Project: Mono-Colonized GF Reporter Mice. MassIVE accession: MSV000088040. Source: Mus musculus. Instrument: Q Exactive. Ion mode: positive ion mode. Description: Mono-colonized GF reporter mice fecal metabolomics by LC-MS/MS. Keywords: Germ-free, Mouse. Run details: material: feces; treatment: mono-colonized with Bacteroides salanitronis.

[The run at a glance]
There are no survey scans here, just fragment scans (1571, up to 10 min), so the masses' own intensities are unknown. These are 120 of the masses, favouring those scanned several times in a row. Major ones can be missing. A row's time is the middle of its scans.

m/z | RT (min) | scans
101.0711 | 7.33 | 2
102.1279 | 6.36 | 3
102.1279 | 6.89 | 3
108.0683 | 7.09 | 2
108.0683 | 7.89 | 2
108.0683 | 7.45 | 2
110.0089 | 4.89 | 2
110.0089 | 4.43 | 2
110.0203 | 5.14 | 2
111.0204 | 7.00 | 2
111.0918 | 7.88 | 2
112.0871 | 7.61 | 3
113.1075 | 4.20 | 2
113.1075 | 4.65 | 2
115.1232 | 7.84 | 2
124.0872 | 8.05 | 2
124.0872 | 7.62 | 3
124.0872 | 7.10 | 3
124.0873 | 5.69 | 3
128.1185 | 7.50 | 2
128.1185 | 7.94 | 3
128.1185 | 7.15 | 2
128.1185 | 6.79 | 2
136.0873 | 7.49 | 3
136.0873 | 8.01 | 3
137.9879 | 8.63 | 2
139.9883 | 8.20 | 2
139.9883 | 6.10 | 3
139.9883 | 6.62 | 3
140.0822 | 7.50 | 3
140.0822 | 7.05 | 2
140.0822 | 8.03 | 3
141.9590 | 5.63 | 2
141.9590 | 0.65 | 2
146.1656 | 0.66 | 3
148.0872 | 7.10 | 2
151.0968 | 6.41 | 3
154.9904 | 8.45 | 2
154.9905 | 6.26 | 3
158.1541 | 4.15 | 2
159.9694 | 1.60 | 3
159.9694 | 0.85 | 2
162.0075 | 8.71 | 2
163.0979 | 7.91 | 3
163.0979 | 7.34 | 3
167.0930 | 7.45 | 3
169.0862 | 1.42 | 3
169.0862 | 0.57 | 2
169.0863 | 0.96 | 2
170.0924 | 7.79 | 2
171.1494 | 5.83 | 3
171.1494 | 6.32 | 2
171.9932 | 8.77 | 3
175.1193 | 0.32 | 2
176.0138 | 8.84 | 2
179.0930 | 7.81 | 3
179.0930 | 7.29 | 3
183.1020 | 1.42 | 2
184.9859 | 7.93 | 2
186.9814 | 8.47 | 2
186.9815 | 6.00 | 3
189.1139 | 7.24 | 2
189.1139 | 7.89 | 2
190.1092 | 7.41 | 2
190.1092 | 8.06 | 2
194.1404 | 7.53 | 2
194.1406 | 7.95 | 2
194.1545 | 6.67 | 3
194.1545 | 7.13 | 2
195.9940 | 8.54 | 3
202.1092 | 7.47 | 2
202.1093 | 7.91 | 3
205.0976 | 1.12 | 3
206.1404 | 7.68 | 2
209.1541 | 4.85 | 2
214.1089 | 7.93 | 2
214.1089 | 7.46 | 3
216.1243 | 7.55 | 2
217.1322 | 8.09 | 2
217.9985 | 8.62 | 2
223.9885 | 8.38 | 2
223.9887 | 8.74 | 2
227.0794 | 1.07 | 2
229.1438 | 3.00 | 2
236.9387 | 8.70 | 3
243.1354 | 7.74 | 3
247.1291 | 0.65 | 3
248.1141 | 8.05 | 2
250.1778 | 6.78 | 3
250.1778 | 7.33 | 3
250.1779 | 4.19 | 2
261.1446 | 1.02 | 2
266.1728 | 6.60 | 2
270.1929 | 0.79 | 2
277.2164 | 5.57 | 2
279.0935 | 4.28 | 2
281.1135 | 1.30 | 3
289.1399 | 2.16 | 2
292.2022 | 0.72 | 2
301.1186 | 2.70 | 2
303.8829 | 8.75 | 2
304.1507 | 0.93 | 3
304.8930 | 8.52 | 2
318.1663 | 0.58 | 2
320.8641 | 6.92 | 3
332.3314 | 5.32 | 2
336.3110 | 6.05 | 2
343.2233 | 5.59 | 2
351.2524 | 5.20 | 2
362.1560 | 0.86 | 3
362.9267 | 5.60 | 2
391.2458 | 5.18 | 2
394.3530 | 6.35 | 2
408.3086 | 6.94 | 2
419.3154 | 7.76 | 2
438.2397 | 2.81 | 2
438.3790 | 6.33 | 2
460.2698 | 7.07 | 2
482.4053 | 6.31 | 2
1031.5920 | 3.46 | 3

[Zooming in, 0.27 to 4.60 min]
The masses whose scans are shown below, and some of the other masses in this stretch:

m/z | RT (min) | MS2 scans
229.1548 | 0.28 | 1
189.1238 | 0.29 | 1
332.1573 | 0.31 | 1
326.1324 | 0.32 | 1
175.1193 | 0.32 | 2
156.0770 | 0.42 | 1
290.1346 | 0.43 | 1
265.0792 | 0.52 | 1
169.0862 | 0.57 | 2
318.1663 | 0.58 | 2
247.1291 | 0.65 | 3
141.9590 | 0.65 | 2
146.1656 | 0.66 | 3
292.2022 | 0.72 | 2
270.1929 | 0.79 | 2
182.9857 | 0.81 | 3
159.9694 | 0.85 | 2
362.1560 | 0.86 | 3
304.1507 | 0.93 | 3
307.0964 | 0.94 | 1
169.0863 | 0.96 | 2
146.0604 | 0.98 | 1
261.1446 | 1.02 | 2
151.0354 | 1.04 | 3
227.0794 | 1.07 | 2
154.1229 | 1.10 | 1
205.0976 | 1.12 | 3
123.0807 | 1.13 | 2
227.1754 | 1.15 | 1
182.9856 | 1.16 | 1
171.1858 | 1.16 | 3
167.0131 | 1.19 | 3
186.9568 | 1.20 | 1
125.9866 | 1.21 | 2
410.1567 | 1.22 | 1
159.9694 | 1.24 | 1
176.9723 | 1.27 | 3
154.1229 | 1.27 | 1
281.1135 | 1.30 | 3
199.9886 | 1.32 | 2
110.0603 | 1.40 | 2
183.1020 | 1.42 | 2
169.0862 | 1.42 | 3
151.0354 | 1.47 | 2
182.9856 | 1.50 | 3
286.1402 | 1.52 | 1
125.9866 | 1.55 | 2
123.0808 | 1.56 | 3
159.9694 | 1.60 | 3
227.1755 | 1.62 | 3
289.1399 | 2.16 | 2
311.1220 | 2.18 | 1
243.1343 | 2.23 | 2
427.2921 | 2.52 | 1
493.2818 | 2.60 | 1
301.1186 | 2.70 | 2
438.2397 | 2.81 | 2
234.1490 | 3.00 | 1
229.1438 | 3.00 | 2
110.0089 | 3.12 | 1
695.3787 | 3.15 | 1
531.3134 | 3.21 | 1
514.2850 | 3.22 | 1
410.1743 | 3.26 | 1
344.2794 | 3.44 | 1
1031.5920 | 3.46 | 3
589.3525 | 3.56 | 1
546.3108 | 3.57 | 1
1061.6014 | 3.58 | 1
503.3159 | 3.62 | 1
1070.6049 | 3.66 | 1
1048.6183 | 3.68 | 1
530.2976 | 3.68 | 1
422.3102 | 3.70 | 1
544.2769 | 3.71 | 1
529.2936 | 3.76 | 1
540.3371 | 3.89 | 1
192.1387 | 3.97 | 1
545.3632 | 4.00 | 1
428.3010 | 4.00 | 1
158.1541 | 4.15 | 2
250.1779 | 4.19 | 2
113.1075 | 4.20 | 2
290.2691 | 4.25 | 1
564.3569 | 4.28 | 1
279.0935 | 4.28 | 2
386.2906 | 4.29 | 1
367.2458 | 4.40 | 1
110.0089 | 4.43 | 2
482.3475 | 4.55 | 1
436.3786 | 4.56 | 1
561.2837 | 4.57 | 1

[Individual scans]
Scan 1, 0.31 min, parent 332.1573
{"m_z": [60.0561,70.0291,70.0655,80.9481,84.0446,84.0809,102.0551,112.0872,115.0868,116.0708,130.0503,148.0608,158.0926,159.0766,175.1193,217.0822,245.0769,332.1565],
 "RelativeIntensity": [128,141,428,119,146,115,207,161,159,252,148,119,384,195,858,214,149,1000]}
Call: C12H22N5O6+; most likely C12H21N5O6 as [M+H]+. No structure assigned. (p = 0.90).
Fragment ions: 70.0291 = C3H4NO+ | 70.0655 = C4H8N+ | 84.0446 = C4H6NO+ | 84.0809 = C5H10N+ | 102.0551 = C4H8NO2+ | 112.0872 = C5H10N3+ | 115.0868 = C5H11N2O+ | 116.0708 = C5H10NO2+ | 130.0503 = C5H8NO3+ | 148.0608 = C5H10NO4+ (C7H12N4O2 lost) | 158.0926 = C6H12N3O2+ (C6H10N2O4 lost) | 159.0766 = C6H11N2O3+ (C6H11N3O3 lost) | 175.1193 = C6H15N4O2+ (C6H7NO4 lost) | 217.0822 = C8H13N2O5+ (C4H9N3O lost) | 245.0769 = C9H13N2O6+ (C3H9N3 lost) | 332.1565 = precursor

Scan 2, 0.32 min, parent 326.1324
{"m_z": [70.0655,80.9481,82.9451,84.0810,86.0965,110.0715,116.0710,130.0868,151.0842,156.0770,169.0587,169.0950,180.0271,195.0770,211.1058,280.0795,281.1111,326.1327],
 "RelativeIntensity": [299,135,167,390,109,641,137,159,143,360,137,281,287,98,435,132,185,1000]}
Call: C12H21N3NaO6+; most likely C12H21N3O6 as [M+Na]+. No structure assigned. This ion alone may not settle the call. (p = 0.93).
Fragment ions: 70.0655 = C4H8N+ | 84.0810 = C5H10N+ | 86.0965 = C5H12N+ | 110.0715 = C5H8N3+ | 116.0710 = C5H10NO2+ | 130.0868 = C6H12NO2+ (C6H9N2NaO4 lost) | 151.0842 = C6H12N2NaO+ (C6H9NO5 lost) | 156.0770 = C6H10N3O2+ (C6H11NaO4 lost) | 169.0587 = C5H10N2NaO3+ (C7H11NO3 lost) | 169.0950 = C6H14N2NaO2+ (C6H7NO4 lost) | 180.0271 = C6H7NNaO4+ (C6H14N2O2 lost) | 195.0770 = C9H11N2O3+ | 211.1058 = C8H16N2NaO3+ (C4H5NO3 lost) | 280.0795 = C11H15NNaO6+ (CH6N2 lost) | 281.1111 = C11H18N2NaO5+ (CH3NO lost) | 326.1327 = precursor

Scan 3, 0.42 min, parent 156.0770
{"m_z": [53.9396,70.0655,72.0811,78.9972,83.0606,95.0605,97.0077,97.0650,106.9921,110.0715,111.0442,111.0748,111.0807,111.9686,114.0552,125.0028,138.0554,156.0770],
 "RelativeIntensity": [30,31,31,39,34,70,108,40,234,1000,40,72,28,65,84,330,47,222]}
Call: Best structure, with high confidence: histidine, NC(Cc1c[nH]cn1)C(=O)O (C6H9N3O2, [M+H]+). (p = 0.91).
Possible structures for C6H9N3O2 [M+H]+ (probability): histidine, NC(Cc1c[nH]cn1)C(=O)O (0.91) | not listed (0.09)
Fragment ions: 95.0605 = C5H7N2+ (CH3NO2 lost) | 110.0715 = C5H8N3+ histidine immonium | 114.0552 = C5H8NO2+ (CH2N2 lost) | 156.0770 = precursor

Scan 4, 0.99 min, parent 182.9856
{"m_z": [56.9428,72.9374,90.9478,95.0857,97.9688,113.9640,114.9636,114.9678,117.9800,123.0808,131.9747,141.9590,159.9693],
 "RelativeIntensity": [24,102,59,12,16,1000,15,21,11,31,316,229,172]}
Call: Likely inorganic or metal-containing ion. (p = 0.80)

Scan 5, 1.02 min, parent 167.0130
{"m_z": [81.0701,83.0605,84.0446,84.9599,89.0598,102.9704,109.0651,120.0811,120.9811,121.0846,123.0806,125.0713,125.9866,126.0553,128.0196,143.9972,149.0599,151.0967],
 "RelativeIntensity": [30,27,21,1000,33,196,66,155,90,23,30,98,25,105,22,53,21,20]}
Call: Likely inorganic or metal-containing ion. (p = 0.80)

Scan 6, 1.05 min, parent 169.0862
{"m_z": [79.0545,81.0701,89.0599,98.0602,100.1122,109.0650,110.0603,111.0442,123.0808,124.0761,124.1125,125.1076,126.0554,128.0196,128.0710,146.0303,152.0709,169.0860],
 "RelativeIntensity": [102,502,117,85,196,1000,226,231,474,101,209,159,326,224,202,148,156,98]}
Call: C9H13O3+; most likely C9H12O3 as [M+H]+. No structure assigned. This scan alone may not settle the call. (p = 0.87).
Possible structures for C9H12O3 [M+H]+ (probability): 3-methyl-2-(3-oxobutyl)-2H-furan-5-one, CC(=O)CCC1OC(=O)C=C1C (0.07) | CC(=O)CCC1=C(C)COC1=O (in silico) (0.04) | not listed (0.89)
Fragment ions: 79.0545 = C6H7+ (C3H6O3 lost) | 81.0701 = C6H9+ (C3H4O3 lost) | 89.0599 = C4H9O2+ (C5H4O lost) | 109.0650 = C7H9O+ (C2H4O2 lost) | 111.0442 = C6H7O2+ (C3H6O lost) | 123.0808 = C8H11O+ (CH2O2 lost) | 169.0860 = precursor

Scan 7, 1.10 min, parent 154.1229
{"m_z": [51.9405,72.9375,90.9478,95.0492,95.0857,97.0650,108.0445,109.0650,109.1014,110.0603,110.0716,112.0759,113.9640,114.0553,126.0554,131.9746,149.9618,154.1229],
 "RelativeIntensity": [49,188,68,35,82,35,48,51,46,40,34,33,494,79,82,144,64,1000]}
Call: Best ion formula, uncertain: C9H16NO+.

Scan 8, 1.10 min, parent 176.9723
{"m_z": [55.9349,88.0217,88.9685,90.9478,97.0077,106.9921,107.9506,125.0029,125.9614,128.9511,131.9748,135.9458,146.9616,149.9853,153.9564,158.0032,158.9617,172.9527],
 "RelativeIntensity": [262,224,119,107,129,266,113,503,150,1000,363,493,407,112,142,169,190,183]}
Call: Likely inorganic or metal-containing ion. (p = 0.80)

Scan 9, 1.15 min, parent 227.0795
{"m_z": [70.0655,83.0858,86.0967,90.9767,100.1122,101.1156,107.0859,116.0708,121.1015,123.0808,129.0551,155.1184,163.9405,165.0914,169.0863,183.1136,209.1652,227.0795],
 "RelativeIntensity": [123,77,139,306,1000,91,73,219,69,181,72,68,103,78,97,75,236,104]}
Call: Best ion formula, uncertain: C11H12N2NaO2+. This scan alone may not settle the call. Some main peaks are unassigned, so the spectrum may be mixed.

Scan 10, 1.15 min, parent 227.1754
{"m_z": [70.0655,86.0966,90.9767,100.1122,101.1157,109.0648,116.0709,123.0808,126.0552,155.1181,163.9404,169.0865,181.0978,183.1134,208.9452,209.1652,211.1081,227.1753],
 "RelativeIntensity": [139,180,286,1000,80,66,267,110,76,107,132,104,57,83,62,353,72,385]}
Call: C12H23N2O2+; most likely C12H22N2O2 as [M+H]+. No structure assigned. (p = 0.83).
Possible structures for C12H22N2O2 [M+H]+ (probability): 1,8-diazacyclotetradecane-2,7-dione, O=C1CCCCC(=O)NCCCCCCN1 (0.06) | Cyclo(L-leucyl-leucyl), CC(C)CC1NC(=O)C(CC(C)C)NC1=O (0.05) | not listed (0.89)
Fragment ions: 70.0655 = C4H8N+ (C8H15NO2 lost) | 86.0966 = C5H12N+ (C7H11NO2 lost) | 100.1122 = C6H14N+ (C6H9NO2 lost) | 109.0648 = C7H9O+ (C5H14N2O lost) | 116.0709 = C5H10NO2+ (C7H13N lost) | 123.0808 = C8H11O+ (C4H12N2O lost) | 126.0552 = C6H8NO2+ (C6H15N lost) | 155.1181 = C8H15N2O+ (C4H8O lost) | 183.1134 = C9H15N2O2+ (C3H8 lost) | 209.1652 = C12H21N2O+ (H2O lost) | 227.1753 = precursor

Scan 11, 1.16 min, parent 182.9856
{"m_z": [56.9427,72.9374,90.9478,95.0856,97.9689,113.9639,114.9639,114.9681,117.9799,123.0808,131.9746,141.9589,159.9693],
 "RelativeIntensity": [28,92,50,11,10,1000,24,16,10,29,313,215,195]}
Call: Likely inorganic or metal-containing ion. (p = 0.80)

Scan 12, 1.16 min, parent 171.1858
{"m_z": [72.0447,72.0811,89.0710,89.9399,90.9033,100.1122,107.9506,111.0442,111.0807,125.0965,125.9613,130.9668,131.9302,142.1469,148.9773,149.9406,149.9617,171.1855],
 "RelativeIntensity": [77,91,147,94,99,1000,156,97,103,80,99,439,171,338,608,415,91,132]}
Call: Composition C10H23N2+; not identified further. This scan alone may not settle the call. Some main peaks are unassigned, so the spectrum may be mixed.

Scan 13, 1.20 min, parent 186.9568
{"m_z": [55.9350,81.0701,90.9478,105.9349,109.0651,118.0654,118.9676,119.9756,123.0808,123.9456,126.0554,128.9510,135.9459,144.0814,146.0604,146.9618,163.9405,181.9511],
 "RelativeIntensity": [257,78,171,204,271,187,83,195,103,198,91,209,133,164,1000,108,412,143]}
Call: Likely inorganic or metal-containing ion. (p = 0.80)

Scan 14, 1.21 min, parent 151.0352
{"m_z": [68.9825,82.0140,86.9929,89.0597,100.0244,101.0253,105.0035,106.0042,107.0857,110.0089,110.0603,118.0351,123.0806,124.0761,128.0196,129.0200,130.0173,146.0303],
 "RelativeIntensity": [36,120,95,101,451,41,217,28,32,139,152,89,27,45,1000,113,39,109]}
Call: Probably not a sample metabolite as such: magnesium adduct ion, MgC5H7N2O2+. (p = 0.79)

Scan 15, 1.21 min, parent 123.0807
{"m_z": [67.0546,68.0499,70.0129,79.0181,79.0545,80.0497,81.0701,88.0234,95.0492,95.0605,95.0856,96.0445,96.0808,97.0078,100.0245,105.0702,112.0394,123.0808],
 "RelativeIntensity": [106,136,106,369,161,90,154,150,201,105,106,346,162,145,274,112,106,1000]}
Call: Composition C8H11O+; not identified further. Possibly formed in the source.

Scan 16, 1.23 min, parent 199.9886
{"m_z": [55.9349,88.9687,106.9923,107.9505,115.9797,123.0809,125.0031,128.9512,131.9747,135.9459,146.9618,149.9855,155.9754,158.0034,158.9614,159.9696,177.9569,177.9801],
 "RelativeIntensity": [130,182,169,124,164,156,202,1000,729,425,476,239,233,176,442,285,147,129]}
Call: Likely inorganic or metal-containing ion. (p = 0.80)

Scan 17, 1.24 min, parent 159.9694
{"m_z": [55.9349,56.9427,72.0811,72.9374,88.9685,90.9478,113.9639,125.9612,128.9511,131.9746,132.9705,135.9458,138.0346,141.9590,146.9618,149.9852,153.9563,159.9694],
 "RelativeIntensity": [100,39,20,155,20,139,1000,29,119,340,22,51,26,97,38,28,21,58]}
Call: Likely inorganic or metal-containing ion. (p = 0.80)

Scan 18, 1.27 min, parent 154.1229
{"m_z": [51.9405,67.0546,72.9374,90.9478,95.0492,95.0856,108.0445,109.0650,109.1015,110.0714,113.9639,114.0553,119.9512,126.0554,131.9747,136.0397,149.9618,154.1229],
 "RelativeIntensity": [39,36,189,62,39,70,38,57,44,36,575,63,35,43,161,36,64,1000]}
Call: Likely inorganic or metal-containing ion. (p = 0.80)

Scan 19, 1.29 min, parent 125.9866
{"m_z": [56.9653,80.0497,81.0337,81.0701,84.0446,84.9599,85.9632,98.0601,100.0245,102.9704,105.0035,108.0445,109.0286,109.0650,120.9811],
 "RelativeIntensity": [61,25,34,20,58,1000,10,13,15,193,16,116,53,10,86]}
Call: Probably not a sample metabolite as such: calcium adduct ion, CaC3H4NO2+. (p = 0.65)

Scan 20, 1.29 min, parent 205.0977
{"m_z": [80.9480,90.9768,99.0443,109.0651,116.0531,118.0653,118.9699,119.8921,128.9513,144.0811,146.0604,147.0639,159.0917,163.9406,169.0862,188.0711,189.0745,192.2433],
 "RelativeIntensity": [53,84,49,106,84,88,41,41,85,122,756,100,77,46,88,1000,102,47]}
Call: [M+H]+ of C11H12N2O2, probably Tryptophan, NC(Cc1c[nH]c2ccccc12)C(=O)O. (p = 0.81).
Possible structures for C11H12N2O2 [M+H]+ (probability): Tryptophan, NC(Cc1c[nH]c2ccccc12)C(=O)O (0.81) | not listed (0.19)
Fragment ions: 99.0443 = C5H7O2+ (C6H6N2 lost) | 109.0651 = C7H9O+ (C4H4N2O lost) | 118.0653 = C8H8N+ from *c1c[nH]c2ccccc12 | 144.0811 = C10H10N+ (CH3NO2 lost) | 146.0604 = C9H8NO+ (C2H5NO lost) | 159.0917 = C10H11N2+ tryptophan immonium | 188.0711 = C11H10NO2+ (NH3 lost)

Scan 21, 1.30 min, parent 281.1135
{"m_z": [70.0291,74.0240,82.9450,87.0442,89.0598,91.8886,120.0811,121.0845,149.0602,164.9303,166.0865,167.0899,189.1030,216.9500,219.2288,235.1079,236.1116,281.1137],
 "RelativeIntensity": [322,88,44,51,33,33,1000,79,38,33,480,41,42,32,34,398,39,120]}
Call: Tentatively beta-aspartyl-phenylalanine, NC(CC(=O)NC(Cc1ccccc1)C(=O)O)C(=O)O (C13H16N2O5, [M+H]+). (p = 0.61).
Possible structures for C13H16N2O5 [M+H]+ (probability): beta-aspartyl-phenylalanine, NC(CC(=O)NC(Cc1ccccc1)C(=O)O)C(=O)O (0.61) | Asp-Phe, NC(CC(=O)O)C(=O)NC(Cc1ccccc1)C(=O)O (0.05) | not listed (0.34)
Fragment ions: 70.0291 = C3H4NO+ | 74.0240 = C2H4NO2+ | 87.0442 = C4H7O2+ (C9H10N2O3 lost) | 120.0811 = C8H10N+ (C5H7NO5 lost) | 166.0865 = C9H12NO2+ (C4H5NO3 lost) | 189.1030 = C11H13N2O+ (C2H4O4 lost) | 235.1079 = C12H15N2O3+ (CH2O2 lost) | 281.1137 = precursor

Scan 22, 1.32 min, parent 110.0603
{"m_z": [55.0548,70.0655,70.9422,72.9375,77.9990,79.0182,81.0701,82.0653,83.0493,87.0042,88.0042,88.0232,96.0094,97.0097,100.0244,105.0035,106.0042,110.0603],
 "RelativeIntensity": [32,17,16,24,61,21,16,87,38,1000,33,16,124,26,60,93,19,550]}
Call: Best ion formula, uncertain: C6H8NO+. This scan alone may not settle the call. Some main peaks are unassigned, so the spectrum may be mixed.

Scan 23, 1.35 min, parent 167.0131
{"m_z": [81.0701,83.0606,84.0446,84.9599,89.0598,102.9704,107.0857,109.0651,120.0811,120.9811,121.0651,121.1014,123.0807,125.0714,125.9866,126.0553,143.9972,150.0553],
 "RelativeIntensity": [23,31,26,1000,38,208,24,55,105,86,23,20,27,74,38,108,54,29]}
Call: Probably not a sample metabolite as such: calcium adduct ion, CaC5H7N2O2+. (p = 0.65)

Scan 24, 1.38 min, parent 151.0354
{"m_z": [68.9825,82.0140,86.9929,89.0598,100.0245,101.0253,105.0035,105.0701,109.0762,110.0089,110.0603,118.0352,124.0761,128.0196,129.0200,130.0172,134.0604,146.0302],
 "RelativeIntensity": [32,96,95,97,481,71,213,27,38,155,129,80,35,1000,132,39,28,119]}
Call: Probably not a sample metabolite as such: magnesium adduct ion, MgC5H7N2O2+. (p = 0.79)

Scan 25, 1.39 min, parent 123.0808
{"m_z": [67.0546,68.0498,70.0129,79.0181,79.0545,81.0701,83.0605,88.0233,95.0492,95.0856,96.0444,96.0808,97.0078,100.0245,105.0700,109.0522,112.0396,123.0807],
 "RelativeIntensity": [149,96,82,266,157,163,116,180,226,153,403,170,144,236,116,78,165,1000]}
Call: C8H11O+; most likely C8H10O as [M+H]+. No structure assigned.

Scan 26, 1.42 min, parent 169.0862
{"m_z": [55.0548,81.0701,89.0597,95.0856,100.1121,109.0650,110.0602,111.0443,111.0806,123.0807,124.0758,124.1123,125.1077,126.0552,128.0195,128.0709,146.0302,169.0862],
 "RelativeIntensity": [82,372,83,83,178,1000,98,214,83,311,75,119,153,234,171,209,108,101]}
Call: C9H13O3+; most likely C9H12O3 as [M+H]+. No structure assigned. This scan alone may not settle the call. (p = 0.88).
Possible structures for C9H12O3 [M+H]+ (probability): 3,5-dimethyl-5-(2-oxopropyl)furan-2-one, CC(=O)CC1(C)C=C(C)C(=O)O1 (0.09) | 3-methyl-2-(3-oxobutyl)-2H-furan-5-one, CC(=O)CCC1OC(=O)C=C1C (0.08) | CC(=O)CCC1=C(C)COC1=O (in silico) (0.06) | not listed (0.77)
Fragment ions: 55.0548 = C4H7+ (C5H6O3 lost) | 81.0701 = C6H9+ (C3H4O3 lost) | 89.0597 = C4H9O2+ (C5H4O lost) | 95.0856 = C7H11+ (C2H2O3 lost) | 109.0650 = C7H9O+ (C2H4O2 lost) | 111.0443 = C6H7O2+ (C3H6O lost) | 111.0806 = C7H11O+ (C2H2O2 lost) | 123.0807 = C8H11O+ (CH2O2 lost) | 169.0862 = precursor

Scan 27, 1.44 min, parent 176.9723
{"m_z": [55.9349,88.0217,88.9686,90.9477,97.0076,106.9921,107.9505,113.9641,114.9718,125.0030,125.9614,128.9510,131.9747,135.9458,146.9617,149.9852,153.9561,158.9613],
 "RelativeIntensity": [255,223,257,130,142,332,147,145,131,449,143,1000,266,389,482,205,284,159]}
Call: Likely inorganic or metal-containing ion. (p = 0.80)

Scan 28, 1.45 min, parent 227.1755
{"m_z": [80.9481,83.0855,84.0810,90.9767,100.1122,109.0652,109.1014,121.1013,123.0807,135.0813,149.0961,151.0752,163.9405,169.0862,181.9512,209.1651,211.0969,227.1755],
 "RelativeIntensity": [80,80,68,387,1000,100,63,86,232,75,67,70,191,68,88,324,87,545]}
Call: Best ion formula, uncertain: C12H23N2O2+. (p = 0.73).
Possible structures for C12H22N2O2 [M+H]+ (probability): 1,8-diazacyclotetradecane-2,7-dione, O=C1CCCCC(=O)NCCCCCCN1 (0.37) | not listed (0.63)
Fragment ions: 83.0855 = C6H11+ (C6H12N2O2 lost) | 84.0810 = C5H10N+ (C7H13NO2 lost) | 100.1122 = C6H14N+ (C6H9NO2 lost) | 109.0652 = C7H9O+ (C5H14N2O lost) | 109.1014 = C8H13+ (C4H10N2O2 lost) | 121.1013 = C9H13+ (C3H10N2O2 lost) | 123.0807 = C8H11O+ (C4H12N2O lost) | 135.0813 = C9H11O+ | 149.0961 = C10H13O+ | 209.1651 = C12H21N2O+ (H2O lost) | 227.1755 = precursor

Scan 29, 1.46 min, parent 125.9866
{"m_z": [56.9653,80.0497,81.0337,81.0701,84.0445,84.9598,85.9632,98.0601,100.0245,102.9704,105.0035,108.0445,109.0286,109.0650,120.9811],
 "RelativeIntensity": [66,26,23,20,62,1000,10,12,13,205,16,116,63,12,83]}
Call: Probably not a sample metabolite as such: calcium adduct ion, CaC3H4NO2+. (p = 0.65)

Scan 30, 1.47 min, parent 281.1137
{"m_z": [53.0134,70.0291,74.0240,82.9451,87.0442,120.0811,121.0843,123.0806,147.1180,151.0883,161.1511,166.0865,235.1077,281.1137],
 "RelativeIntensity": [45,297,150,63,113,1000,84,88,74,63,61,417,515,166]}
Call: Tentatively beta-aspartyl-phenylalanine, NC(CC(=O)NC(Cc1ccccc1)C(=O)O)C(=O)O (C13H16N2O5, [M+H]+). (p = 0.60).
Possible structures for C13H16N2O5 [M+H]+ (probability): beta-aspartyl-phenylalanine, NC(CC(=O)NC(Cc1ccccc1)C(=O)O)C(=O)O (0.60) | Asp-Phe, NC(CC(=O)O)C(=O)NC(Cc1ccccc1)C(=O)O (0.05) | not listed (0.35)
Fragment ions: 53.0134 = C2HN2+ | 70.0291 = C3H4NO+ | 74.0240 = C2H4NO2+ | 87.0442 = C4H7O2+ (C9H10N2O3 lost) | 120.0811 = C8H10N+ (C5H7NO5 lost) | 123.0806 = C8H11O+ (C5H6N2O4 lost) | 147.1180 = C11H15+ (C2H2N2O5 lost) | 166.0865 = C9H12NO2+ (C4H5NO3 lost) | 235.1077 = C12H15N2O3+ (CH2O2 lost) | 281.1137 = precursor

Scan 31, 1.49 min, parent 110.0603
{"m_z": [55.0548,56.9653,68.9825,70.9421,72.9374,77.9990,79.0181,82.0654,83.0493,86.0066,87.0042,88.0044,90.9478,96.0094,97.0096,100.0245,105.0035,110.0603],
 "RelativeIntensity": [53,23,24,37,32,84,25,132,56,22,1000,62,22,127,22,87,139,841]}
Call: Best ion formula, uncertain: C6H8NO+. This scan alone may not settle the call. Some main peaks are unassigned, so the spectrum may be mixed.

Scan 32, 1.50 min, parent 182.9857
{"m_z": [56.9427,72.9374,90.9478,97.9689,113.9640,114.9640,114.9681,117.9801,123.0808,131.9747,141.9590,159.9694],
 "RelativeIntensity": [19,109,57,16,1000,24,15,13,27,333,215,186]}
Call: Likely inorganic or metal-containing ion. (p = 0.80)

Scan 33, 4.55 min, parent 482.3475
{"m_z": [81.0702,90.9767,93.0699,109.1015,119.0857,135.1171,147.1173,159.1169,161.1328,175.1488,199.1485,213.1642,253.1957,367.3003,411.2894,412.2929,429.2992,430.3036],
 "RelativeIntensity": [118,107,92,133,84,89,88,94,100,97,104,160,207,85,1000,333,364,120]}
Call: C27H48NO6+; most likely C27H44O6 as [M+NH4]+. No structure assigned. (p = 0.93).
Fragment ions: 81.0702 = C6H9+ | 93.0699 = C7H9+ | 109.1015 = C8H13+ | 119.0857 = C9H11+ | 135.1171 = C10H15+ | 147.1173 = C11H15+ | 159.1169 = C12H15+ | 161.1328 = C12H17+ | 175.1488 = C13H19+ | 199.1485 = C15H19+ | 213.1642 = C16H21+ | 253.1957 = C19H25+ | 367.3003 = C26H39O+ | 411.2894 = C27H39O3+ | 429.2992 = C27H41O4+ (2 H2O + NH3 lost)

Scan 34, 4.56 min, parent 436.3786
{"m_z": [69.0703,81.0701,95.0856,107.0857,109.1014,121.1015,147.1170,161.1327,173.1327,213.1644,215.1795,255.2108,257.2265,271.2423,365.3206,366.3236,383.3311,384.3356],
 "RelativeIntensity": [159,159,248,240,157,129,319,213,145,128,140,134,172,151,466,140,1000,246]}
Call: Composition C27H50NO3+; not identified further. (p = 1.00).
Possible structures for C27H46O3 [M+NH4]+ (probability): CC(C)=CCCC(C)C1CCC2C3C(O)CC4CC(O)CCC4(C)C3CC(O)C12C (0.16) | not listed (0.84)
Fragment ions: 69.0703 = C5H9+ | 81.0701 = C6H9+ | 95.0856 = C7H11+ | 107.0857 = C8H11+ | 109.1014 = C8H13+ | 121.1015 = C9H13+ | 147.1170 = C11H15+ | 161.1327 = C12H17+ | 173.1327 = C13H17+ | 213.1644 = C16H21+ | 215.1795 = C16H23+ | 365.3206 = C27H41+ | 383.3311 = C27H43O+ (2 H2O + NH3 lost)

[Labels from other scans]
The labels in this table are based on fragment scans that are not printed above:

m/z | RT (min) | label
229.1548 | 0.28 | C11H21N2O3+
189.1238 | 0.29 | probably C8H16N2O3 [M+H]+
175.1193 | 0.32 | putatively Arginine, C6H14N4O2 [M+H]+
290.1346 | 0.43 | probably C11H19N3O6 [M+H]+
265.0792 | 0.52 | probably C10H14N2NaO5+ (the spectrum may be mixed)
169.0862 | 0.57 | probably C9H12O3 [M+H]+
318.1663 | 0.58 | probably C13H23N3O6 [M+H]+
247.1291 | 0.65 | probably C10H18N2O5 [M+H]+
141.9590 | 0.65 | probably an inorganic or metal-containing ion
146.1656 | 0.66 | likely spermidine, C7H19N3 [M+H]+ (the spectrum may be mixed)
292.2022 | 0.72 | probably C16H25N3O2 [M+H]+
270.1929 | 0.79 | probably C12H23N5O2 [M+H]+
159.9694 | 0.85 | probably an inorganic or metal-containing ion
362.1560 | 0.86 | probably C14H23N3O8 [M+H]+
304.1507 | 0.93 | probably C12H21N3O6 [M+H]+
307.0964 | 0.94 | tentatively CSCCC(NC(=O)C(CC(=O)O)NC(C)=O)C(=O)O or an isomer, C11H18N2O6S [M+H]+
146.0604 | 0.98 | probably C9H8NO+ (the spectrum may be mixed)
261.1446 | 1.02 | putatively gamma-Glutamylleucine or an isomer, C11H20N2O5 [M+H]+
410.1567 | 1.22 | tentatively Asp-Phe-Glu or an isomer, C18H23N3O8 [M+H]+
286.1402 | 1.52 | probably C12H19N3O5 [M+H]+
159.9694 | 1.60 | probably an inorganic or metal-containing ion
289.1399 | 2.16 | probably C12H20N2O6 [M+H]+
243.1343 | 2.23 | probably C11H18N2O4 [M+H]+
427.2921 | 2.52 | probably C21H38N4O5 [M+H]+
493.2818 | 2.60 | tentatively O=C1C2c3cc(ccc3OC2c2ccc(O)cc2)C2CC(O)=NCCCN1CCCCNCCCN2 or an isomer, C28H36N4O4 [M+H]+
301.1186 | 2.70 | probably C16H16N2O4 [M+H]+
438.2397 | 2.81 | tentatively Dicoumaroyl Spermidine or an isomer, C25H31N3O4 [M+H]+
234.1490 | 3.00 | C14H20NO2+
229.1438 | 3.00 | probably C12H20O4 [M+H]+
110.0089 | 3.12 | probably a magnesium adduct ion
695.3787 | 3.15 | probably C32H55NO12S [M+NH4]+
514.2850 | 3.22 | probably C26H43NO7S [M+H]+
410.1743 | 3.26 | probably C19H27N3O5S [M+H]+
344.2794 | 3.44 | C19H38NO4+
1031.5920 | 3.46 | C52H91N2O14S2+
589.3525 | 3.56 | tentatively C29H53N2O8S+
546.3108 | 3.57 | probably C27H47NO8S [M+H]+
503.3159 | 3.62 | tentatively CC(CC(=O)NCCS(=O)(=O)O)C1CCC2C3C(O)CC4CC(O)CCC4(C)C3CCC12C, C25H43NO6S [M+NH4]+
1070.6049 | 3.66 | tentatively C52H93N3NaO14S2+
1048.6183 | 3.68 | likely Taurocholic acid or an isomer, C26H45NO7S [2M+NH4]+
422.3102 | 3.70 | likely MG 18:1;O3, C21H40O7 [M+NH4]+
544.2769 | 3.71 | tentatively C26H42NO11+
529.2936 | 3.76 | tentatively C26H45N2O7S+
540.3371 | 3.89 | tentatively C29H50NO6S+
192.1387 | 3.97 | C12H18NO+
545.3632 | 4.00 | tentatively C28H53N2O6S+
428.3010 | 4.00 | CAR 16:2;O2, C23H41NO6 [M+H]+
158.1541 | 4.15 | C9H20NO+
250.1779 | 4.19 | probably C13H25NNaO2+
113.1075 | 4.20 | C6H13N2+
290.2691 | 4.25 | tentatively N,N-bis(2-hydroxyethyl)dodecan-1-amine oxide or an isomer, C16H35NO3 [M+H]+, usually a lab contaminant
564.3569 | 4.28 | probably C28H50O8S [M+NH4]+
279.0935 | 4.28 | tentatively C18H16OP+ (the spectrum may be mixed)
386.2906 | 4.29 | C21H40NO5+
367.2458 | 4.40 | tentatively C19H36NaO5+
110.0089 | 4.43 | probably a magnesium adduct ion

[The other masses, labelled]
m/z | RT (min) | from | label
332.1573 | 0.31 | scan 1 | probably C12H21N5O6 [M+H]+
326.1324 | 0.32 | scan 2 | probably C12H21N3O6 [M+Na]+
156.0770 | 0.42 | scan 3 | histidine, C6H9N3O2 [M+H]+
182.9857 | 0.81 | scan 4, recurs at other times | probably an inorganic or metal-containing ion (perhaps background, or a peak's tail)
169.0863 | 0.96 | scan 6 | probably C9H12O3 [M+H]+
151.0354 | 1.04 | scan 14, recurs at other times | probably a magnesium adduct ion (perhaps background, or a peak's tail)
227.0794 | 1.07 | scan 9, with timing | probably [M+Na]+ of the molecule that gives 205.0976 (likely Tryptophan)
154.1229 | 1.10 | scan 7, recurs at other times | tentatively C9H16NO+ (perhaps background, or a peak's tail)
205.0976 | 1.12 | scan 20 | likely Tryptophan, C11H12N2O2 [M+H]+
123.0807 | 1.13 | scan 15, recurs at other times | probably C8H11O+ (perhaps background, or a peak's tail)
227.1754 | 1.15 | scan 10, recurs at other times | probably C12H22N2O2 [M+H]+ (perhaps background, or a peak's tail)
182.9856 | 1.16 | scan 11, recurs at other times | probably an inorganic or metal-containing ion (perhaps background, or a peak's tail)
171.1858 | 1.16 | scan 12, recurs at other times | probably C10H23N2+ (the spectrum may be mixed) (perhaps background, or a peak's tail)
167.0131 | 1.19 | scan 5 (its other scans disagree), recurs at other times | probably an inorganic or metal-containing ion (perhaps background, or a peak's tail)
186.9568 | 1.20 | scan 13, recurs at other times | probably an inorganic or metal-containing ion (perhaps background, or a peak's tail)
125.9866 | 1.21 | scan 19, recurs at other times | probably a calcium adduct ion (perhaps background, or a peak's tail)
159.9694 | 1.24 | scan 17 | probably an inorganic or metal-containing ion
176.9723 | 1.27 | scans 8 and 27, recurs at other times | probably an inorganic or metal-containing ion (perhaps background, or a peak's tail)
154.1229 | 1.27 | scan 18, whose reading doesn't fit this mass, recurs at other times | not assigned (perhaps background, or a peak's tail)
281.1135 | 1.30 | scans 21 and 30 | tentatively beta-aspartyl-phenylalanine, C13H16N2O5 [M+H]+
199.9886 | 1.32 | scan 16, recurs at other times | probably an inorganic or metal-containing ion (perhaps background, or a peak's tail)
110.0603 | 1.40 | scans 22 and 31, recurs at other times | tentatively C6H8NO+ (the spectrum may be mixed) (perhaps background, or a peak's tail)
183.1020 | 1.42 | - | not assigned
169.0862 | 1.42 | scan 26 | probably C9H12O3 [M+H]+
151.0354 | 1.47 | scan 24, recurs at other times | probably a magnesium adduct ion (perhaps background, or a peak's tail)
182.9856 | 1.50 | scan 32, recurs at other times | probably an inorganic or metal-containing ion (perhaps background, or a peak's tail)
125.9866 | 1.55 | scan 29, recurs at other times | probably a calcium adduct ion (perhaps background, or a peak's tail)
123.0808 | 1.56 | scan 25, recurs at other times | probably C8H10O [M+H]+ (perhaps background, or a peak's tail)
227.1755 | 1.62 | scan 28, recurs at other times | tentatively C12H23N2O2+ (perhaps background, or a peak's tail)
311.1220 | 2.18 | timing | probably [M+Na]+ of the molecule that gives 289.1399 (C12H20N2O6)
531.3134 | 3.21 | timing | probably [M+NH4]+ of the molecule that gives 514.2850 (C26H43NO7S)
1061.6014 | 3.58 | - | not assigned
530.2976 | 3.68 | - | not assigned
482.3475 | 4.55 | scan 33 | probably C27H44O6 [M+NH4]+
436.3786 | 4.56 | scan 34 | C27H50NO3+
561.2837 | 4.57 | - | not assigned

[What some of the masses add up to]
- At 1.12 min, 2 masses probably come from one molecule, likely Tryptophan (C11H12N2O2): 205.0976 [M+H]+ and 227.0794 [M+Na]+.
- At 2.16 min, 2 masses probably come from one molecule, C12H20N2O6: 289.1399 [M+H]+ and 311.1220 [M+Na]+.
- At 3.22 min, 2 masses probably come from one molecule, C26H43NO7S: 514.2850 [M+H]+ and 531.3134 [M+NH4]+.